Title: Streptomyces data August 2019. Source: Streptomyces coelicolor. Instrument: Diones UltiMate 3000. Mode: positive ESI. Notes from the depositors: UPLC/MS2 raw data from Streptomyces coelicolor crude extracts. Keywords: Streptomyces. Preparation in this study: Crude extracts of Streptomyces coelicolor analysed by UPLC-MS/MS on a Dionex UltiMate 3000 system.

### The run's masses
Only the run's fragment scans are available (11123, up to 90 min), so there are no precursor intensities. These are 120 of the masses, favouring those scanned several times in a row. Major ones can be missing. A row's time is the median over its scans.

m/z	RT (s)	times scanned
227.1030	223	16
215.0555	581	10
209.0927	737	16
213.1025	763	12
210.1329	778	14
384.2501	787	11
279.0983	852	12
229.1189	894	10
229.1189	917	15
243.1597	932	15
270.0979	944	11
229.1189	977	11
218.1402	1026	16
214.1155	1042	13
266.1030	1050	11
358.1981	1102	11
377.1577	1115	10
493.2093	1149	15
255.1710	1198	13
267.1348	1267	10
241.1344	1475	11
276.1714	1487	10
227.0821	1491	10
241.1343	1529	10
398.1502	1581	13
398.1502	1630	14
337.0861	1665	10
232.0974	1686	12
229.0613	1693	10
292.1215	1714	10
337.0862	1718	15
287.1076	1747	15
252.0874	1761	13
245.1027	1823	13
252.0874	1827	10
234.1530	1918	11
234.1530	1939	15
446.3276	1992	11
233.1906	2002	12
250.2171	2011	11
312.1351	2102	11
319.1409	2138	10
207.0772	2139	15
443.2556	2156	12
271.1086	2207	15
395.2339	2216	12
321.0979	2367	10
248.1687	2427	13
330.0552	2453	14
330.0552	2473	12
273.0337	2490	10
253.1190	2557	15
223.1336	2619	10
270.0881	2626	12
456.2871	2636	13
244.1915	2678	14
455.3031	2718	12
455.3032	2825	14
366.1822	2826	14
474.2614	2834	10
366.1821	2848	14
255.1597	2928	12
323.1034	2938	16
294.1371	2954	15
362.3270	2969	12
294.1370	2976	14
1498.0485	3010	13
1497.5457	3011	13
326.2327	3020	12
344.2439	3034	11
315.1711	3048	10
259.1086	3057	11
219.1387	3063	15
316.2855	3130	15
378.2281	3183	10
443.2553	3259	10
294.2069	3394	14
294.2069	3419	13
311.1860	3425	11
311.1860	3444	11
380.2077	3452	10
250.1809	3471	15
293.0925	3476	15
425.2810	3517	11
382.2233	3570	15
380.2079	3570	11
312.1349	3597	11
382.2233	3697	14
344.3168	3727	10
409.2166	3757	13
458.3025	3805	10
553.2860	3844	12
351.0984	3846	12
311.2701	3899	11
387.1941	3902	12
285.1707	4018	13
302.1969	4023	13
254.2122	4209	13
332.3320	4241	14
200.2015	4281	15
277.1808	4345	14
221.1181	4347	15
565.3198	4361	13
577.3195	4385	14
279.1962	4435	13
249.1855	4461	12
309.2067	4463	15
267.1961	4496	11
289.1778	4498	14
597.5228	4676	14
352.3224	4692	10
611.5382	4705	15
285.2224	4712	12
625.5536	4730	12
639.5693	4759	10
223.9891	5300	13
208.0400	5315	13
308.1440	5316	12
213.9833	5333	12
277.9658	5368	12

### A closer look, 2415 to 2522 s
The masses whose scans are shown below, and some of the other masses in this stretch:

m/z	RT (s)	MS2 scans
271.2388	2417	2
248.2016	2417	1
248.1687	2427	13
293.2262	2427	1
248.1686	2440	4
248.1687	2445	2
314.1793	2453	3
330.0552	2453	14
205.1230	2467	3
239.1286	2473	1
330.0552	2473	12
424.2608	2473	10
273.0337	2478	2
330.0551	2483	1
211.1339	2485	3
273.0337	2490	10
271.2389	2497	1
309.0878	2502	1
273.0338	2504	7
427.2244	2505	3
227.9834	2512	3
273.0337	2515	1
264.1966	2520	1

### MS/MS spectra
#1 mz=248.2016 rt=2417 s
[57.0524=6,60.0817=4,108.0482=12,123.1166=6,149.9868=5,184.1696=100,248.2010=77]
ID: Assigned ions: 184.1696 C11H22NO+, 123.1166 C9H15+, 60.0817 C3H10N+. Tentative composition C16H26NO+. Confidence 0.78.

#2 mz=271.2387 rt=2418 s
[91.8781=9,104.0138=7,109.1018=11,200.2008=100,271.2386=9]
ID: Peaks explained: 200.2008 C12H26NO+, 109.1018 C8H13+. Likely formula C15H30N2O2 ([M+H]+, ion C15H31N2O2+). Confidence 0.75.

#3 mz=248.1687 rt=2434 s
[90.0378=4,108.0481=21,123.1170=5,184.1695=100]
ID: Peaks explained: 184.1695 C11H22NO+, 123.1170 C9H15+, 108.0481 C3H10NOS+. Likely formula C12H25NO2S ([M+H]+, ion C12H26NO2S+). Confidence 0.97. Likely class: Fatty Acyls.

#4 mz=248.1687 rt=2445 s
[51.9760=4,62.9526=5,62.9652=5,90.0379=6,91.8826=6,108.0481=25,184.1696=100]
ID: Likely formula C12H25NO2S ([M+H]+, ion C12H26NO2S+). Confidence 0.96. Likely class: Fatty Acyls.

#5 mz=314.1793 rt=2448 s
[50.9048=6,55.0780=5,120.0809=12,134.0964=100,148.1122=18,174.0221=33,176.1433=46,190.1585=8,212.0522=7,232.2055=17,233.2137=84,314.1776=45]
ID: Assigned product ions: 176.1433 C12H18N+, 134.0964 C9H12N+. C16H28NO3S+ fits the precursor's mass; [M+H]+ of C16H27NO3S. Structure not assigned.

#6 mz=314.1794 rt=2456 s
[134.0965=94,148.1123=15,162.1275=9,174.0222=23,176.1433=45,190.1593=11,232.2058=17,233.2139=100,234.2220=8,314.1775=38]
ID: Assigned product ions: 176.1433 C12H18N+, 134.0965 C9H12N+. Formula only (level 4): C16H27NO3S, [M+H]+.

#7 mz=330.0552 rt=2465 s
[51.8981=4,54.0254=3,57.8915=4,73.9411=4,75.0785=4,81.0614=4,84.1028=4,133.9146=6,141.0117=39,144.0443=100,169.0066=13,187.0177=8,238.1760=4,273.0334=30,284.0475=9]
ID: Fragments: 273.0334 C13H9N2O3S+, 169.0066 C6H5N2O2S+, 144.0443 C9H6NO+, 141.0117 C5H5N2OS+. [M+H]+ of C15H11N3O4S, probably Indolokine A3, O=C(O)CNC(=O)c1csc(C(=O)c2c[nH]c3ccccc23)n1. Confidence 0.76. Likely class: Carboxylic acids and derivatives.
Candidates for C15H11N3O4S [M+H]+, with the chance of each: 0.76 Indolokine A3, O=C(O)CNC(=O)c1csc(C(=O)c2c[nH]c3ccccc23)n1; 0.24 not listed

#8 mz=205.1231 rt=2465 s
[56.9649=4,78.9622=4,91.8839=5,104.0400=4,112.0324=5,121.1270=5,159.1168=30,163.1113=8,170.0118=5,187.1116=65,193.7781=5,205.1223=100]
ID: Losses from the precursor: H2O to 187.1116, C2H2O to 163.1113, CH2O2 to 159.1168. Likely formula C13H16O2 ([M+H]+, ion C13H17O2+). This scan alone may not settle the call. Confidence 0.76.
Candidates for C13H16O2 [M+H]+, with the chance of each: 0.12 3,7,8a-trimethyl-5,8-dihydro-4aH-naphthalene-1,4-dione, CC1=CCC2C(=O)C(C)=CC(=O)C2(C)C1; 0.88 not listed

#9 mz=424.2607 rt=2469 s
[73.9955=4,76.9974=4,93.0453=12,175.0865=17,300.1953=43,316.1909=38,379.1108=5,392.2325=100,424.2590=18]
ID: Peaks explained: 392.2325 C24H30N3O2+, 316.1909 C19H26NO3+, 300.1953 C19H26NO2+, 175.0865 C10H11N2O+. Likely formula C25H33N3O3 ([M+H]+, ion C25H34N3O3+). Confidence 0.78.

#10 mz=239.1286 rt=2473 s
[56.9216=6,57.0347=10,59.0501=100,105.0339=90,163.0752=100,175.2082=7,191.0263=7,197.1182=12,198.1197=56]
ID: Losses from the precursor: C2H2O to 197.1182. Likely formula C13H18O4 ([M+H]+, ion C13H19O4+). This scan alone may not settle the call. Confidence 0.92.
Candidates for C13H18O4 [M+H]+, with the chance of each: 0.12 2-[2-(2-methoxyethoxy)ethoxy]-1-phenylethanone, COCCOCCOCC(=O)c1ccccc1; 0.08 1-(2-hydroxypropoxy)propan-2-yl benzoate, CC(O)COCC(C)OC(=O)c1ccccc1; 0.80 not listed

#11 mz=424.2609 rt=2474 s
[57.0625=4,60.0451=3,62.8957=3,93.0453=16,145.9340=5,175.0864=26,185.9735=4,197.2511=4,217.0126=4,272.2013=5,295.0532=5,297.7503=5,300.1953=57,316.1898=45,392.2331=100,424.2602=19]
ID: Losses from the precursor: CH4O to 392.2331. Likely formula C25H33N3O3 ([M+H]+, ion C25H34N3O3+). Confidence 0.77.

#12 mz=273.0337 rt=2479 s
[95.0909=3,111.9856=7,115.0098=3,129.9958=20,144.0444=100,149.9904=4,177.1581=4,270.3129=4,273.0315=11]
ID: Peaks explained: 144.0444 C9H6NO+, 129.9958 C4H4NO2S+, 111.9856 C4H2NOS+. [M+H]+ of C13H8N2O3S, probably Indolokine A5, O=C(O)c1csc(C(=O)c2c[nH]c3ccccc23)n1. Confidence 0.72. Likely class: Indoles and derivatives.
Candidates for C13H8N2O3S [M+H]+, with the chance of each: 0.72 Indolokine A5, O=C(O)c1csc(C(=O)c2c[nH]c3ccccc23)n1; 0.03 1H-indole-3-carbonyl 1,3-thiazole-4-carboxylate, O=C(OC(=O)c1c[nH]c2ccccc12)c1cscn1; 0.25 not listed

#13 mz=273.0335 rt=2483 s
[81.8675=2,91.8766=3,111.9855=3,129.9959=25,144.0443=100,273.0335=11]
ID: Composition C13H9N2O3S+; not identified further. Confidence 1.00. Likely class: Indoles and derivatives.

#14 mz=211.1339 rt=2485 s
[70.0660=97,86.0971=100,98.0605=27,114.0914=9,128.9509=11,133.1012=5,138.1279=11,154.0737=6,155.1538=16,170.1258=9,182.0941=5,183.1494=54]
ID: By mass alone: 133.1012 C10H13+. Formula: undetermined. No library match.

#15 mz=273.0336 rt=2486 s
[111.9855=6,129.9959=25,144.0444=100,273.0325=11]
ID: Fragments: 144.0444 C9H6NO+, 129.9959 C4H4NO2S+. Composition C13H9N2O3S+; not identified further. Confidence 1.00. Likely class: Indoles and derivatives.

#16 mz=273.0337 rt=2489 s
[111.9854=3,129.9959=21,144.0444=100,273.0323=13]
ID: Fragment formulas: 144.0444 C9H6NO+, 129.9959 C4H4NO2S+. Composition C13H9N2O3S+; not identified further. Confidence 1.00. Likely class: Indoles and derivatives.

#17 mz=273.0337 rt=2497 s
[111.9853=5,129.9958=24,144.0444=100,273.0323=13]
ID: Fragment formulas: 144.0444 C9H6NO+, 129.9958 C4H4NO2S+. Composition C13H9N2O3S+; not identified further. Confidence 1.00. Likely class: Indoles and derivatives.

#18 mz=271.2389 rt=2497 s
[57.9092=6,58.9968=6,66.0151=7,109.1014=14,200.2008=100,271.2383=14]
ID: Peaks explained: 200.2008 C12H26NO+, 109.1014 C8H13+. Likely formula C15H30N2O2 ([M+H]+, ion C15H31N2O2+). Confidence 0.71.
Candidates for C15H30N2O2 [M+H]+, with the chance of each: 0.14 N-(3-amino-3-oxopropyl)dodecanamide, CCCCCCCCCCCC(=O)NCCC(N)=O; 0.86 not listed

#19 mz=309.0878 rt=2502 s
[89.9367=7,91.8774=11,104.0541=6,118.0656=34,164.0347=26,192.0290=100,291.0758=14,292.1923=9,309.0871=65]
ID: Losses from the precursor: H2O to 291.0758. Fragment formulas: 192.0290 C9H6NO4+, 118.0656 C8H8N+. Likely formula C17H12N2O4 ([M+H]+, ion C17H13N2O4+). Confidence 0.73.

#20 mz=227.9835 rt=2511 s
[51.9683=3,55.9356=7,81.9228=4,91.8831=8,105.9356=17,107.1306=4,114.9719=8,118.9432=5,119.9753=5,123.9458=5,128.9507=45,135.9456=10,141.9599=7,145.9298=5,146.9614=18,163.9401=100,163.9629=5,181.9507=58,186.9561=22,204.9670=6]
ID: Reads as inorganic or metal-containing ion. Confidence 0.80.

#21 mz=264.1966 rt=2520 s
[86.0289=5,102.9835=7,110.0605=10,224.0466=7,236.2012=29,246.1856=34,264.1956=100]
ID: Assigned ions: 246.1856 C16H24NO+, 236.2012 C15H26NO+, 110.0605 C6H8NO+. Composition C16H26NO2+; not identified further. Confidence 1.00.

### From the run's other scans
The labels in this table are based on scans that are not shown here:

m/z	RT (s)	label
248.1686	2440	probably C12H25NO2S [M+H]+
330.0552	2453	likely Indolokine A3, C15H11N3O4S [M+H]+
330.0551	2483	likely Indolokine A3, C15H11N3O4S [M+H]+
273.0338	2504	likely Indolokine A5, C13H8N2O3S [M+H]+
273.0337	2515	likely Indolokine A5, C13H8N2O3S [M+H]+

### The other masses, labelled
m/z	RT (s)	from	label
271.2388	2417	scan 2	probably C15H30N2O2 [M+H]+
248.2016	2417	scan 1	tentatively C16H26NO+
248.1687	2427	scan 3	probably C12H25NO2S [M+H]+
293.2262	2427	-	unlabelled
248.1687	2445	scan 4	probably C12H25NO2S [M+H]+
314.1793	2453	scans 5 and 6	probably C16H27NO3S [M+H]+
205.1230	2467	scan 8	probably C13H16O2 [M+H]+
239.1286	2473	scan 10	probably C13H18O4 [M+H]+
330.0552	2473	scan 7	likely Indolokine A3, C15H11N3O4S [M+H]+
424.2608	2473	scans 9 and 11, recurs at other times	probably C25H33N3O3 [M+H]+ (perhaps background, or a peak's tail)
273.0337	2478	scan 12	likely Indolokine A5, C13H8N2O3S [M+H]+
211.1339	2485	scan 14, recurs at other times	unlabelled (perhaps background, or a peak's tail)
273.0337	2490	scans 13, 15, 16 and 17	C13H9N2O3S+
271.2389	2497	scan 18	probably C15H30N2O2 [M+H]+
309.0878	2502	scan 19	probably C17H12N2O4 [M+H]+
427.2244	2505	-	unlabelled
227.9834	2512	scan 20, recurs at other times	probably an inorganic or metal-containing ion (perhaps background, or a peak's tail)
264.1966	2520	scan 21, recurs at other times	C16H26NO2+ (perhaps background, or a peak's tail)